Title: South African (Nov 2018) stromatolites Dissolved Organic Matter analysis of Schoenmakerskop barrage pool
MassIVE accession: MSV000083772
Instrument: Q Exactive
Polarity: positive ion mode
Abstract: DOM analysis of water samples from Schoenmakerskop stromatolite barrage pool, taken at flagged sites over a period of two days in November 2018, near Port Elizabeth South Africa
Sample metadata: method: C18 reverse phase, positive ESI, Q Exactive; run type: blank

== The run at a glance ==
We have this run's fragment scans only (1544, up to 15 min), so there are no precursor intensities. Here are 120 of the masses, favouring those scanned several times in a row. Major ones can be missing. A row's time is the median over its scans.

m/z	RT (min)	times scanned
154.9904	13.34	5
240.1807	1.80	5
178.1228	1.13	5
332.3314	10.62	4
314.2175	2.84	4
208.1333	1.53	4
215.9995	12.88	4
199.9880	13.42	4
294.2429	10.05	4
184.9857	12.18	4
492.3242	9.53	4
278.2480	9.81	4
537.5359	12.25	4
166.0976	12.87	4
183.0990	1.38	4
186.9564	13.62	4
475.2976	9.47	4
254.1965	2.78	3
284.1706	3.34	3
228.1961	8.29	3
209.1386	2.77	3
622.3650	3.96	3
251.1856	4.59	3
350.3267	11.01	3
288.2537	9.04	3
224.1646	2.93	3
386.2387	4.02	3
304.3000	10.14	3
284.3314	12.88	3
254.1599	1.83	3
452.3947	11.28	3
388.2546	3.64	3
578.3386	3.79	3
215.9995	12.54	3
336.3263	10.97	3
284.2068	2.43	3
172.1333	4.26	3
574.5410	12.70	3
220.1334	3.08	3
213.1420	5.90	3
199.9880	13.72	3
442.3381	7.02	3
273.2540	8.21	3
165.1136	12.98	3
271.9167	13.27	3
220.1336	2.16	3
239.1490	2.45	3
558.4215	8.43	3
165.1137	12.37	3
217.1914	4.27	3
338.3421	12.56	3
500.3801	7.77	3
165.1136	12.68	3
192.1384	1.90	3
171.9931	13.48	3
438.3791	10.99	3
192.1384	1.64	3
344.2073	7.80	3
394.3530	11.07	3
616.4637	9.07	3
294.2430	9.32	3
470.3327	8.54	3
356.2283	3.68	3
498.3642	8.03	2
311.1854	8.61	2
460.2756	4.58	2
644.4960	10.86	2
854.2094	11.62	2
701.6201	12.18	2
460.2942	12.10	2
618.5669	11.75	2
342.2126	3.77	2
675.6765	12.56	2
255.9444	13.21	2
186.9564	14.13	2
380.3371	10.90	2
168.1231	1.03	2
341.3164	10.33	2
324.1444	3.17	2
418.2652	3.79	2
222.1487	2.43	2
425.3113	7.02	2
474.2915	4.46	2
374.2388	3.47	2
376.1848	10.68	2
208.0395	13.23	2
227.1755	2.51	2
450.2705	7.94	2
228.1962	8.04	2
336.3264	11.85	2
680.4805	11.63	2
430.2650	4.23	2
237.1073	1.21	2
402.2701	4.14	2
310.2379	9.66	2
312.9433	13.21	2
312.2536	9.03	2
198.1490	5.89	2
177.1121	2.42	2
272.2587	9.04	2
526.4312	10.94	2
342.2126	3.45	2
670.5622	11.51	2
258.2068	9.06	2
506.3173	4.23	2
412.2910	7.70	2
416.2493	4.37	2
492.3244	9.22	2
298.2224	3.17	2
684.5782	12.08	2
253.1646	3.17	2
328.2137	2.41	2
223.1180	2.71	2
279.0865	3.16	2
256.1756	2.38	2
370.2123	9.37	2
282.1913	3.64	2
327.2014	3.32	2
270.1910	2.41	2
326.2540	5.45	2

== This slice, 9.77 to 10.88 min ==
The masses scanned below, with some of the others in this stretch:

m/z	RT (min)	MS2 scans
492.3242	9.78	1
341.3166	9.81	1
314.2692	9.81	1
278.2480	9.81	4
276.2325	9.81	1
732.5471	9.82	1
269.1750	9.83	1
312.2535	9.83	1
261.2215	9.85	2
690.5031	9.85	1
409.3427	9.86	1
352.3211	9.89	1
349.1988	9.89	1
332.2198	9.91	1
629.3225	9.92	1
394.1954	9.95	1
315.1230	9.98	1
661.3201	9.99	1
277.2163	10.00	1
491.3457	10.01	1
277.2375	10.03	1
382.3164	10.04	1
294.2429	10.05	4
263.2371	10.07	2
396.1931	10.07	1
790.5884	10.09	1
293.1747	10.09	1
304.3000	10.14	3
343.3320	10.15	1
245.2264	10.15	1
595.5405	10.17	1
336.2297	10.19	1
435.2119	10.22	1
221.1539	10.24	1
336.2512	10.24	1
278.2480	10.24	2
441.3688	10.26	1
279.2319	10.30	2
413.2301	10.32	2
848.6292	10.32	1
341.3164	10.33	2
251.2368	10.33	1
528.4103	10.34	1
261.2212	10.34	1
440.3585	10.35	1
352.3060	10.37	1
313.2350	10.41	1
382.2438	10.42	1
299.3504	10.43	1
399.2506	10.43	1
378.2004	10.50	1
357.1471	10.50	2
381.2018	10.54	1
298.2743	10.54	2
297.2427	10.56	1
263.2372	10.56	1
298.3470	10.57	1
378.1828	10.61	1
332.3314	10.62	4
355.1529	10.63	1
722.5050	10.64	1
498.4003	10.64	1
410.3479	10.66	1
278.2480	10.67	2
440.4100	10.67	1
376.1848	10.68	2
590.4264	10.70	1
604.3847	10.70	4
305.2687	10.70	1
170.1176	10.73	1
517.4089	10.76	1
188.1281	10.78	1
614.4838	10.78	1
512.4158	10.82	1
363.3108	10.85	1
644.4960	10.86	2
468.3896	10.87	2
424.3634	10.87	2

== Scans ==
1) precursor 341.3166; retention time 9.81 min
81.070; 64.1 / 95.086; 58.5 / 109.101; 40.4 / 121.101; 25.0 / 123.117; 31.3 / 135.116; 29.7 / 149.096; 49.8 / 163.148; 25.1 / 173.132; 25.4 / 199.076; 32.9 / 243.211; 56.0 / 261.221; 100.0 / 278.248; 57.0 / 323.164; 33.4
Tentative composition C20H41N2O2+. This ion alone may not settle the call. Confidence 0.56.
Peaks:
278.248 = C18H32NO+
173.132 = C13H17+
163.148 = C12H19+
149.096 = C10H13O+
135.116 = C10H15+
123.117 = C9H15+
121.101 = C9H13+
109.101 = C8H13+
95.086 = C7H11+
81.070 = C6H9+

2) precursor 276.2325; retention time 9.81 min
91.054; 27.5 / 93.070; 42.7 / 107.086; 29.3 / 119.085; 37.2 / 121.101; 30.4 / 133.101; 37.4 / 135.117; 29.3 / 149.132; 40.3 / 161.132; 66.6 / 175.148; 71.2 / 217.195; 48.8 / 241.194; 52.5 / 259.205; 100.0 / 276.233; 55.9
A weak lead: FA 18:4 amide, C18H29NO, [M+H]+. Confidence 0.55.
Peaks:
276.233 = precursor
259.205 = C18H27O+ (loss of NH3)
241.194 = C18H25+ (loss of H2O + NH3)
217.195 = C16H25+ (loss of C2H5NO)
175.148 = C13H19+
161.132 = C12H17+
149.132 = C11H17+
135.117 = C10H15+
133.101 = C10H13+
121.101 = C9H13+
119.085 = C9H11+
107.086 = C8H11+
93.070 = C7H9+
91.054 = C7H7+

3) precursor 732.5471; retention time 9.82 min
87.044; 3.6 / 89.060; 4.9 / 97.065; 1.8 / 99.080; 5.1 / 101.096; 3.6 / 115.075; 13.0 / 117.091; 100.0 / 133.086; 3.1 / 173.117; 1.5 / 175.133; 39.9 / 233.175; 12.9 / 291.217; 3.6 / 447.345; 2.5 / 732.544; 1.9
Likely PPG (12), CC(O)COC(C)COC(C)COC(C)COC(C)COC(C)COC(C)COC(C)COC(C)COC(C)COC(C)COC(C)CO (C36H74O13, [M+NH4]+). Confidence 0.89.
Peaks:
732.544 = precursor
233.175 = C12H25O4+
175.133 = C9H19O3+
117.091 = C6H13O2+
115.075 = C6H11O2+
99.080 = C6H11O+
89.060 = C4H9O2+ (*COC(C)CO)
Candidates for C36H74O13 [M+NH4]+, with the chance of each:
PPG (12), CC(O)COC(C)COC(C)COC(C)COC(C)COC(C)COC(C)COC(C)COC(C)COC(C)COC(C)COC(C)CO (0.89)
something else (0.11)

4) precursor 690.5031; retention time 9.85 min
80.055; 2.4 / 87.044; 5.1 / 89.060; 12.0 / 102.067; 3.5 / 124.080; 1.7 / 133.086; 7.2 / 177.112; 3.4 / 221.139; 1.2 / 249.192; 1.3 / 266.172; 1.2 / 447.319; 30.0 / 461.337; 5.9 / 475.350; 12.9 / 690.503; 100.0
By mass alone: 133.086 C6H13O3+, 89.060 C4H9O2+, 87.044 C4H7O2+.

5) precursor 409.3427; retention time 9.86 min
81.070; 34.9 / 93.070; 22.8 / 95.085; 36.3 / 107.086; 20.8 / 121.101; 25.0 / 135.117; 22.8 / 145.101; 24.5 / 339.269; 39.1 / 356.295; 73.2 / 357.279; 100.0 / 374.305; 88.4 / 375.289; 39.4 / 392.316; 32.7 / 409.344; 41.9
Tentative composition C24H45N2O3+. Confidence 0.81.
Peaks:
409.344 = precursor
392.316 = C24H42NO3+ (loss of NH3)
374.305 = C24H40NO2+ (loss of H2O + NH3)
356.295 = C24H38NO+ (loss of 2 H2O + NH3)
145.101 = C11H13+
135.117 = C10H15+
121.101 = C9H13+
107.086 = C8H11+
95.085 = C7H11+
93.070 = C7H9+
81.070 = C6H9+

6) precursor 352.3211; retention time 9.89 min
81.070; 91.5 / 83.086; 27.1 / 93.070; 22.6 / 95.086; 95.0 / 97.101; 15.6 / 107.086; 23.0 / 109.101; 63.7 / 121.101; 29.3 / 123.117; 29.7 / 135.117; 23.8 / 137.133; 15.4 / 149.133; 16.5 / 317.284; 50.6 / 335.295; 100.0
A weak lead: FA 22:3, C22H38O2, [M+NH4]+. Confidence 0.54.
Peaks:
335.295 = C22H39O2+ (loss of NH3)
317.284 = C22H37O+ (loss of H2O + NH3)
149.133 = C11H17+
137.133 = C10H17+
135.117 = C10H15+
123.117 = C9H15+
121.101 = C9H13+
109.101 = C8H13+
107.086 = C8H11+
97.101 = C7H13+
95.086 = C7H11+
93.070 = C7H9+
83.086 = C6H11+
81.070 = C6H9+

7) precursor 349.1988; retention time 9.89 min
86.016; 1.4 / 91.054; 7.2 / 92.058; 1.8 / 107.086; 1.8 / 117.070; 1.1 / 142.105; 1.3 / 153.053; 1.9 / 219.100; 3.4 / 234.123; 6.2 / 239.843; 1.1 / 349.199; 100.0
Tentative composition C18H30NaO5+. This ion alone may not settle the call. Confidence 0.74.
Peaks:
349.199 = precursor
219.100 = C11H16NaO3+
153.053 = C6H10NaO3+
117.070 = C9H9+
107.086 = C8H11+
91.054 = C7H7+

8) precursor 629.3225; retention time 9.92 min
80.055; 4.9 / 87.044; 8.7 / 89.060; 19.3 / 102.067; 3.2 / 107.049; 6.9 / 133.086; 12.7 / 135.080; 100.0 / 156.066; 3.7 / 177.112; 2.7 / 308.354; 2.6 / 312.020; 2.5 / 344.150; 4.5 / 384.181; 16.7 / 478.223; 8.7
Tentative composition C37H45N2O7+. Confidence 0.81.
Peaks:
478.223 = C28H32NO6+
384.181 = C22H26NO5+
344.150 = C19H22NO5+
135.080 = C9H11O+
107.049 = C7H7O+
87.044 = C4H7O2+

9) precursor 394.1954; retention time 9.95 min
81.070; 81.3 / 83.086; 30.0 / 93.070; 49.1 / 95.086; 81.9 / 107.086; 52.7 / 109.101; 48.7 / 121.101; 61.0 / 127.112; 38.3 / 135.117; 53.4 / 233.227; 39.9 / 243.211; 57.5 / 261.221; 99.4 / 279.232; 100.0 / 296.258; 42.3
By mass alone: 135.117 C10H15+, 127.112 C8H15O+, 121.101 C9H13+, 109.101 C8H13+, 107.086 C8H11+, 95.086 C7H11+, 93.070 C7H9+, 83.086 C6H11+, 81.070 C6H9+.

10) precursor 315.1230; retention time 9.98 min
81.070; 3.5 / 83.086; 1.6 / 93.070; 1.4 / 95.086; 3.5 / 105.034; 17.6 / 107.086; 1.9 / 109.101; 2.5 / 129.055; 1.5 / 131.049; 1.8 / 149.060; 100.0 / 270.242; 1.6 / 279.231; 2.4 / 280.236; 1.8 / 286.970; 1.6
Likely Diethylene glycol dibenzoate, O=C(OCCOCCOC(=O)c1ccccc1)c1ccccc1 (C18H18O5, [M+H]+). Confidence 0.81.
Peaks:
149.060 = C9H9O2+ (*CCOC(=O)c1ccccc1)
105.034 = C7H5O+ benzoyl
Candidates for C18H18O5 [M+H]+, with the chance of each:
Diethylene glycol dibenzoate, O=C(OCCOCCOC(=O)c1ccccc1)c1ccccc1 (0.81)
something else (0.19)

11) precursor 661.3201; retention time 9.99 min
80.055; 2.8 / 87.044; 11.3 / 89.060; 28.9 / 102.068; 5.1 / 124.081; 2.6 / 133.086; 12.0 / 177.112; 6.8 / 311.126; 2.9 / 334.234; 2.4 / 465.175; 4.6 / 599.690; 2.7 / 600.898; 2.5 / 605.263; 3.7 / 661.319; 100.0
Ranked ion formulas (unconfirmed): C33H50NaO12+ 0.52. The first would be C33H50O12 as [M+Na]+. If C33H50NaO12+: fragment formulas: 465.175 C23H29O10+, 311.126 C17H20NaO4+, 177.112 C8H17O4+, 133.086 C6H13O3+, 89.060 C4H9O2+, 87.044 C4H7O2+.

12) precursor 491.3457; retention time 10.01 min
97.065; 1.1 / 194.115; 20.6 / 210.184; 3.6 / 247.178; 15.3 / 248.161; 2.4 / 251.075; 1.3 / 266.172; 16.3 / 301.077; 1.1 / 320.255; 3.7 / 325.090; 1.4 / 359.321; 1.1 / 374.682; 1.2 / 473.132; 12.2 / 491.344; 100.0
Tentative composition C26H48N2NaO5+. Confidence 0.61.
Peaks:
491.344 = precursor
320.255 = C18H35NNaO2+
266.172 = C13H25NNaO3+
248.161 = C13H23NNaO2+
247.178 = C13H24N2NaO+
210.184 = C13H24NO+
194.115 = C9H17NNaO2+
97.065 = C6H9O+

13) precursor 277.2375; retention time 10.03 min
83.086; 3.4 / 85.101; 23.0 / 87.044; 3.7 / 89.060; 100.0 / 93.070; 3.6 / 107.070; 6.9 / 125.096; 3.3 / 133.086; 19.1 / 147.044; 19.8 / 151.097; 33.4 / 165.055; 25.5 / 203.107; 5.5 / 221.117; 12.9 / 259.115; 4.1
[M+H]+ of C15H32O4; best candidate, uncertain: 2-[2-(2-nonoxyethoxy)ethoxy]ethanol, CCCCCCCCCOCCOCCOCCO. Confidence 0.60.
Peaks:
151.097 = C6H15O4+
107.070 = C4H11O3+
85.101 = C6H13+
Candidates for C15H32O4 [M+H]+, with the chance of each:
2-[2-(2-nonoxyethoxy)ethoxy]ethanol, CCCCCCCCCOCCOCCOCCO (0.60)
something else (0.40)

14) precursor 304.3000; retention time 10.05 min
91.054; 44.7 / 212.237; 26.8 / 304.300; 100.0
Benzododecinium, CCCCCCCCCCCC[N+](C)(C)Cc1ccccc1 or a close isomer (C21H38N, [M]+). Confidence 0.97.
Peaks:
304.300 = precursor
212.237 = C14H30N+ (loss of C7H8)
91.054 = C7H7+

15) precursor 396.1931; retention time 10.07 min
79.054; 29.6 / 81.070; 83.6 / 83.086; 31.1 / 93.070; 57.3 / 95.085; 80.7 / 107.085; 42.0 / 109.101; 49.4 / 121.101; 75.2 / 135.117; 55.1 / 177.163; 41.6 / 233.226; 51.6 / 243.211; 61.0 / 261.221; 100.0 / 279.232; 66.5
By mass alone: 135.117 C10H15+, 121.101 C9H13+, 109.101 C8H13+, 107.085 C8H11+, 95.085 C7H11+, 93.070 C7H9+, 83.086 C6H11+, 81.070 C6H9+, 79.054 C6H7+.

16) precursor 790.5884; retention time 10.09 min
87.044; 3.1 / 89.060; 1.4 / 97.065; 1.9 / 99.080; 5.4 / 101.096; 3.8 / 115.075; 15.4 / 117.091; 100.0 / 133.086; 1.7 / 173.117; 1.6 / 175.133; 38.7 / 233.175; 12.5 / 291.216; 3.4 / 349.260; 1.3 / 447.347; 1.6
Likely CC(O)COC(C)COC(C)COC(C)COC(C)COC(C)COC(C)COC(C)COC(C)COC(C)COC(C)COC(C)COC(C)CO (C39H80O14, [M+NH4]+). Confidence 0.76.
Peaks:
233.175 = C12H25O4+
175.133 = C9H19O3+
117.091 = C6H13O2+
115.075 = C6H11O2+
99.080 = C6H11O+
Candidates for C39H80O14 [M+NH4]+, with the chance of each:
CC(O)COC(C)COC(C)COC(C)COC(C)COC(C)COC(C)COC(C)COC(C)COC(C)COC(C)COC(C)COC(C)CO (0.76)
something else (0.24)

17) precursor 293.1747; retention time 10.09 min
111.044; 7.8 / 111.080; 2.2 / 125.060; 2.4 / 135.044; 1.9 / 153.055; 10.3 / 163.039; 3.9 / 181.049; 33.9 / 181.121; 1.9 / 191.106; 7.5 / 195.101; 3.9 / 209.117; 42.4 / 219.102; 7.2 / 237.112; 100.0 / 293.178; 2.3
C17H25O4+; most likely C17H24O4 as [M+H]+. No structure assigned. Confidence 0.84.
Peaks:
237.112 = C13H17O4+ (loss of C4H8)
219.102 = C13H15O3+ (loss of C4H10O)
209.117 = C12H17O3+ (loss of C5H8O)
191.106 = C12H15O2+
181.049 = C9H9O4+
153.055 = C8H9O3+
111.044 = C6H7O2+

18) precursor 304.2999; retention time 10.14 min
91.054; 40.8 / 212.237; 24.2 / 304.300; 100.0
Benzododecinium, CCCCCCCCCCCC[N+](C)(C)Cc1ccccc1 or a close isomer (C21H38N, [M]+). Confidence 0.97.
Peaks:
304.300 = precursor
212.237 = C14H30N+ (loss of C7H8)
91.054 = C7H7+

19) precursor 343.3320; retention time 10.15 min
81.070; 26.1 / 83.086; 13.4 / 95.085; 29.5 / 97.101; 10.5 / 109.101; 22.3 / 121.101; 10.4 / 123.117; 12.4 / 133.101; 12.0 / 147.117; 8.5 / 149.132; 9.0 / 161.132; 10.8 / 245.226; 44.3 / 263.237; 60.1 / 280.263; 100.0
By mass alone: 133.101 C10H13+, 123.117 C9H15+, 121.101 C9H13+, 109.101 C8H13+, 97.101 C7H13+, 95.085 C7H11+, 83.086 C6H11+, 81.070 C6H9+. Ranked ion formulas (unconfirmed): C20H43N2O2+ 0.44.

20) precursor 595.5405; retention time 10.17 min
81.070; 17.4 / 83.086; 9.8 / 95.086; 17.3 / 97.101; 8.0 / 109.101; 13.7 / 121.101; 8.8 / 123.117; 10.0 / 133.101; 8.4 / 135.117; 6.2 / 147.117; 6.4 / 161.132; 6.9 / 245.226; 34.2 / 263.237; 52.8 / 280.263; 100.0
Tentative composition C36H71N2O4+. Confidence 0.65.
Peaks:
280.263 = C18H34NO+
263.237 = C18H31O+
245.226 = C18H29+
161.132 = C12H17+
147.117 = C11H15+
135.117 = C10H15+
133.101 = C10H13+
123.117 = C9H15+
121.101 = C9H13+
109.101 = C8H13+
97.101 = C7H13+
95.086 = C7H11+
83.086 = C6H11+
81.070 = C6H9+

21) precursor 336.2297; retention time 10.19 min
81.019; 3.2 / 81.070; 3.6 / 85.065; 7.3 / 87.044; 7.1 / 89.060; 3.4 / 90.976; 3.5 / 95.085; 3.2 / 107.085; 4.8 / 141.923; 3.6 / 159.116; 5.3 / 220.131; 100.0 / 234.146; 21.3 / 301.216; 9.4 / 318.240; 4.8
By mass alone: 159.116 C12H15+, 87.044 C4H7O2+, 85.065 C5H9O+.

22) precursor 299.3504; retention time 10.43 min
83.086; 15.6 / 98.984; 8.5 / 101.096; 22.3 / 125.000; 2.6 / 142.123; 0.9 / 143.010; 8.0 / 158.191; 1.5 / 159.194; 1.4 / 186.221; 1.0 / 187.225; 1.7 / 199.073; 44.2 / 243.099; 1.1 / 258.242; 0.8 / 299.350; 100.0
Tentative composition C20H44N+. What was isolated is the M+1 isotope of that ion.

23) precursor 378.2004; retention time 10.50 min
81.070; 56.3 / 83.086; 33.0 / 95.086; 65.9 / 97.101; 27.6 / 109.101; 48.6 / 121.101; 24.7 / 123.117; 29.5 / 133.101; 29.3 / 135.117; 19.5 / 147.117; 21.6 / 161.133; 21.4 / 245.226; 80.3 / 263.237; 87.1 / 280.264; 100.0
By mass alone: 161.133 C12H17+, 147.117 C11H15+, 135.117 C10H15+, 133.101 C10H13+, 123.117 C9H15+, 121.101 C9H13+, 109.101 C8H13+, 97.101 C7H13+, 95.086 C7H11+, 83.086 C6H11+, 81.070 C6H9+.

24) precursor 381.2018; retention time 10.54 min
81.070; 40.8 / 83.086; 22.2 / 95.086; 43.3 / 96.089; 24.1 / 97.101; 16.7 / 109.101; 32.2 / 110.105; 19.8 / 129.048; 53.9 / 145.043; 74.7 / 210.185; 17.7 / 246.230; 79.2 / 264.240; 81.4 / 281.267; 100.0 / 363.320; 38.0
By mass alone: 109.101 C8H13+, 97.101 C7H13+, 95.086 C7H11+, 83.086 C6H11+, 81.070 C6H9+.

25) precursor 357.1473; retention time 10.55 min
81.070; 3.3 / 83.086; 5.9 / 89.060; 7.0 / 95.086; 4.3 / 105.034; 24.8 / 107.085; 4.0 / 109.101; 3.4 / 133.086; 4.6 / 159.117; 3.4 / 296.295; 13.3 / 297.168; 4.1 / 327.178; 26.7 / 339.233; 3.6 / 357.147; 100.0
By mass alone: 159.117 C12H15+, 133.086 C6H13O3+, 109.101 C8H13+, 107.085 C8H11+, 95.086 C7H11+, 89.060 C4H9O2+, 83.086 C6H11+, 81.070 C6H9+.

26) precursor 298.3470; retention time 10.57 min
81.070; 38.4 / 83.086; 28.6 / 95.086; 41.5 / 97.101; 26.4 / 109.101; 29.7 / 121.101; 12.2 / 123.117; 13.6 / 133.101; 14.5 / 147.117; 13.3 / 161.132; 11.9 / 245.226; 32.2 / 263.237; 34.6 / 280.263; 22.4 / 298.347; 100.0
Tentative composition C20H44N+. A better scan would help confirm this.

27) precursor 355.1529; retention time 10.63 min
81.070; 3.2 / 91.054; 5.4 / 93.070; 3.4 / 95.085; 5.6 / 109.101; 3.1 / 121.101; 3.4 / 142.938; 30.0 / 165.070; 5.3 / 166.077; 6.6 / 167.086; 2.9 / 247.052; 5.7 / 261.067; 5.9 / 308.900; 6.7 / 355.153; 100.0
By mass alone: 121.101 C9H13+, 109.101 C8H13+, 95.085 C7H11+, 93.070 C7H9+, 91.054 C7H7+, 81.070 C6H9+.

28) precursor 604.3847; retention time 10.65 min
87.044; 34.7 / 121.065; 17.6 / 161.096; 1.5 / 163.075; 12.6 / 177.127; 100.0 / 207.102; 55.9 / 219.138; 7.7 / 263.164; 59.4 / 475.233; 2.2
Likely Cc1cc(CCC(=O)OCCOCCOCCOC(=O)CCc2cc(C)c(O)c(C(C)(C)C)c2)cc(C(C)(C)C)c1O (C34H50O8, [M+NH4]+). Confidence 0.85. Likely class: Benzene and substituted derivatives.
Peaks:
263.164 = C16H23O3+ (*CCOC(=O)CCc1cc(C)c(O)c(C(C)(C)C)c1)
219.138 = C14H19O2+ (*C(=O)CCc1cc(C)c(O)c(C(C)(C)C)c1)
207.102 = C12H15O3+
177.127 = C12H17O+ (*Cc1cc(C)c(O)c(C(C)(C)C)c1)
163.075 = C10H11O2+
121.065 = C8H9O+
87.044 = C4H7O2+
Candidates for C34H50O8 [M+NH4]+, with the chance of each:
Cc1cc(CCC(=O)OCCOCCOCCOC(=O)CCc2cc(C)c(O)c(C(C)(C)C)c2)cc(C(C)(C)C)c1O (0.85)
something else (0.15)

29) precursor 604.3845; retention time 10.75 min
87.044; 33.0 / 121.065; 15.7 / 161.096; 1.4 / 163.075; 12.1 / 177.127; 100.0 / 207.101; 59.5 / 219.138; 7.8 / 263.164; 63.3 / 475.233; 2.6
Likely Cc1cc(CCC(=O)OCCOCCOCCOC(=O)CCc2cc(C)c(O)c(C(C)(C)C)c2)cc(C(C)(C)C)c1O (C34H50O8, [M+NH4]+). Confidence 0.85.
Peaks:
263.164 = C16H23O3+ (*CCOC(=O)CCc1cc(C)c(O)c(C(C)(C)C)c1)
219.138 = C14H19O2+ (*C(=O)CCc1cc(C)c(O)c(C(C)(C)C)c1)
207.101 = C12H15O3+
177.127 = C12H17O+ (*Cc1cc(C)c(O)c(C(C)(C)C)c1)
163.075 = C10H11O2+
121.065 = C8H9O+
87.044 = C4H7O2+
Candidates for C34H50O8 [M+NH4]+, with the chance of each:
Cc1cc(CCC(=O)OCCOCCOCCOC(=O)CCc2cc(C)c(O)c(C(C)(C)C)c2)cc(C(C)(C)C)c1O (0.85)
something else (0.15)

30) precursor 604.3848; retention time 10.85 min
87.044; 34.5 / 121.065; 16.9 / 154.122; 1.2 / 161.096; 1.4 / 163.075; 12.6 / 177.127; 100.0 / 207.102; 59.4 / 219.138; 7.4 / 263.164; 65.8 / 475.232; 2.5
Likely Cc1cc(CCC(=O)OCCOCCOCCOC(=O)CCc2cc(C)c(O)c(C(C)(C)C)c2)cc(C(C)(C)C)c1O (C34H50O8, [M+NH4]+). Confidence 0.85. Likely class: Benzene and substituted derivatives.
Peaks:
263.164 = C16H23O3+ (*CCOC(=O)CCc1cc(C)c(O)c(C(C)(C)C)c1)
219.138 = C14H19O2+ (*C(=O)CCc1cc(C)c(O)c(C(C)(C)C)c1)
207.102 = C12H15O3+
177.127 = C12H17O+ (*Cc1cc(C)c(O)c(C(C)(C)C)c1)
163.075 = C10H11O2+
121.065 = C8H9O+
87.044 = C4H7O2+
Candidates for C34H50O8 [M+NH4]+, with the chance of each:
Cc1cc(CCC(=O)OCCOCCOCCOC(=O)CCc2cc(C)c(O)c(C(C)(C)C)c2)cc(C(C)(C)C)c1O (0.85)
something else (0.15)

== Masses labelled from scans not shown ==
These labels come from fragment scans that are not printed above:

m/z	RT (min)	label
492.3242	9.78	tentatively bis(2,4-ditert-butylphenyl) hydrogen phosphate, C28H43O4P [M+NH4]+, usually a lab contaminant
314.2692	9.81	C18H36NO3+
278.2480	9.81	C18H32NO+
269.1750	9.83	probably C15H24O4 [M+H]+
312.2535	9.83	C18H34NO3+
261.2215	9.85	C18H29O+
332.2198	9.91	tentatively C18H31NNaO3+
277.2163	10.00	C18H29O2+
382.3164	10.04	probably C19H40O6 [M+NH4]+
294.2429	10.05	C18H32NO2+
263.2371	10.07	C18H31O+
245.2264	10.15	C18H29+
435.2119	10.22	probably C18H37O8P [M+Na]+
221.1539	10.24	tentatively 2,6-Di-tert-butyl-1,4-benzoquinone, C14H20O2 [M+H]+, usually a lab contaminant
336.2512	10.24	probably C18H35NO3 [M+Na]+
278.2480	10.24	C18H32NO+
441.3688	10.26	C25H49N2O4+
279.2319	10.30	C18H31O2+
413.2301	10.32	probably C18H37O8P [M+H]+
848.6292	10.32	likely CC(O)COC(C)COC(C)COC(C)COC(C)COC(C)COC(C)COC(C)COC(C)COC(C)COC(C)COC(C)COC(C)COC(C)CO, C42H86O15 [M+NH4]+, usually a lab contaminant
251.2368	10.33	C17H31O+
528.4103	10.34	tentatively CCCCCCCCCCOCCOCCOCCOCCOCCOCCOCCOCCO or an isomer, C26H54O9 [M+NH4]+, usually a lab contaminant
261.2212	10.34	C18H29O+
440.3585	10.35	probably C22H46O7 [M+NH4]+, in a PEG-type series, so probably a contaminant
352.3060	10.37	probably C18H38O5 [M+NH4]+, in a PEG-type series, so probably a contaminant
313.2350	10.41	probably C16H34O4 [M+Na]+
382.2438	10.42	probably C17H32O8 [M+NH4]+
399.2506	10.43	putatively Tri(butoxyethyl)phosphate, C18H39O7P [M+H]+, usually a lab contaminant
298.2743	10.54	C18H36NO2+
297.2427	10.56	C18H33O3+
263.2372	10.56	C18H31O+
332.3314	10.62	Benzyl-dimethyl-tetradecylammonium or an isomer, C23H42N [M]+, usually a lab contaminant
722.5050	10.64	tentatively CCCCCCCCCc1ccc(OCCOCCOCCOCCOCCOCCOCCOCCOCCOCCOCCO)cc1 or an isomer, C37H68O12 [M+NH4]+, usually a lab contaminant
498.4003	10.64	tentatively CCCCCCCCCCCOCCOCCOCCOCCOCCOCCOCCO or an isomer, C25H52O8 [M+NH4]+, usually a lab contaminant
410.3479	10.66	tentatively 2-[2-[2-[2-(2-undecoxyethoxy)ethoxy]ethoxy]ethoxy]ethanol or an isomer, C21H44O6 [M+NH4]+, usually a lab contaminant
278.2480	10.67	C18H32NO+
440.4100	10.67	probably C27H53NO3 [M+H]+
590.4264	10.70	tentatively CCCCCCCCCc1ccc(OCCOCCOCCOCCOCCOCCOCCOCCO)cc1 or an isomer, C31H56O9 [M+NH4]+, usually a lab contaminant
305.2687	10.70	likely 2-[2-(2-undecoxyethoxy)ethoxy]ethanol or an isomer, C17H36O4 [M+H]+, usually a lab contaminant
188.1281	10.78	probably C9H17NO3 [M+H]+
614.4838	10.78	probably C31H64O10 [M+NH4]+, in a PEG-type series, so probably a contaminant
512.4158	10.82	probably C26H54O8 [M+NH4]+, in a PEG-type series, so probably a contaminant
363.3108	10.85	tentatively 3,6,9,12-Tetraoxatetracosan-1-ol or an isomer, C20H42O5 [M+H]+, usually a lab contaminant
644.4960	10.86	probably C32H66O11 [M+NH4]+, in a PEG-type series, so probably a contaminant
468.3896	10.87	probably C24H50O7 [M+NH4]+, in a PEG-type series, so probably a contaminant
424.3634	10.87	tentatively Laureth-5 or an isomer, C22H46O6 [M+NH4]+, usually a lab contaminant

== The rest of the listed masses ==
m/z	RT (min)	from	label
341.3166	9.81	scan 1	tentatively C20H41N2O2+
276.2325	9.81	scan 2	tentatively FA 18:4 amide, C18H29NO [M+H]+
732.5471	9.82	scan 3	likely PPG (12), C36H74O13 [M+NH4]+, usually a lab contaminant
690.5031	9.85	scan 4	unassigned
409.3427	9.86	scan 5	tentatively C24H45N2O3+
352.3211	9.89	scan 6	tentatively FA 22:3, C22H38O2 [M+NH4]+
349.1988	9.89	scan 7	tentatively C18H30NaO5+
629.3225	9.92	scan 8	tentatively C37H45N2O7+
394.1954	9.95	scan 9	unassigned
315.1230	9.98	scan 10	likely Diethylene glycol dibenzoate, C18H18O5 [M+H]+, usually a lab contaminant
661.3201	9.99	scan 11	unassigned
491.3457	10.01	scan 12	tentatively C26H48N2NaO5+
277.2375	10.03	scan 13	tentatively 2-[2-(2-nonoxyethoxy)ethoxy]ethanol, C15H32O4 [M+H]+, usually a lab contaminant
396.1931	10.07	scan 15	unassigned
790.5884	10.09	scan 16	likely CC(O)COC(C)COC(C)COC(C)COC(C)COC(C)COC(C)COC(C)COC(C)COC(C)COC(C)COC(C)COC(C)CO, C39H80O14 [M+NH4]+, usually a lab contaminant
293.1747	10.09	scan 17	probably C17H24O4 [M+H]+
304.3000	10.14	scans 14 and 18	Benzododecinium or an isomer, C21H38N [M]+, usually a lab contaminant
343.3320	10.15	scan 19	unassigned
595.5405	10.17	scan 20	tentatively C36H71N2O4+
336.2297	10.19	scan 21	unassigned
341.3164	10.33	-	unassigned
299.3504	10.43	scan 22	perhaps an isotope peak of C20H44N+
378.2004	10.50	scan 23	unassigned
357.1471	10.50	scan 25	unassigned
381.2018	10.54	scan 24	unassigned
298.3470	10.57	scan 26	tentatively C20H44N+
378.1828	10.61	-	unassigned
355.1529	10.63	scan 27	unassigned
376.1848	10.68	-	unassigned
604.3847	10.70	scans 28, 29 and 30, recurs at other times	likely Cc1cc(CCC(=O)OCCOCCOCCOC(=O)CCc2cc(C)c(O)c(C(C)(C)C)c2)cc(C(C)(C)C)c1O, C34H50O8 [M+NH4]+, usually a lab contaminant (perhaps background, or a peak's tail)
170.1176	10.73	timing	probably [M+H-H2O]+ of the molecule that gives 188.1281 (C9H17NO3)
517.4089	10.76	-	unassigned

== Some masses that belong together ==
- At 10.78 min, 2 masses probably come from one molecule, C9H17NO3: 188.1281 [M+H]+ and 170.1176 [M+H-H2O]+.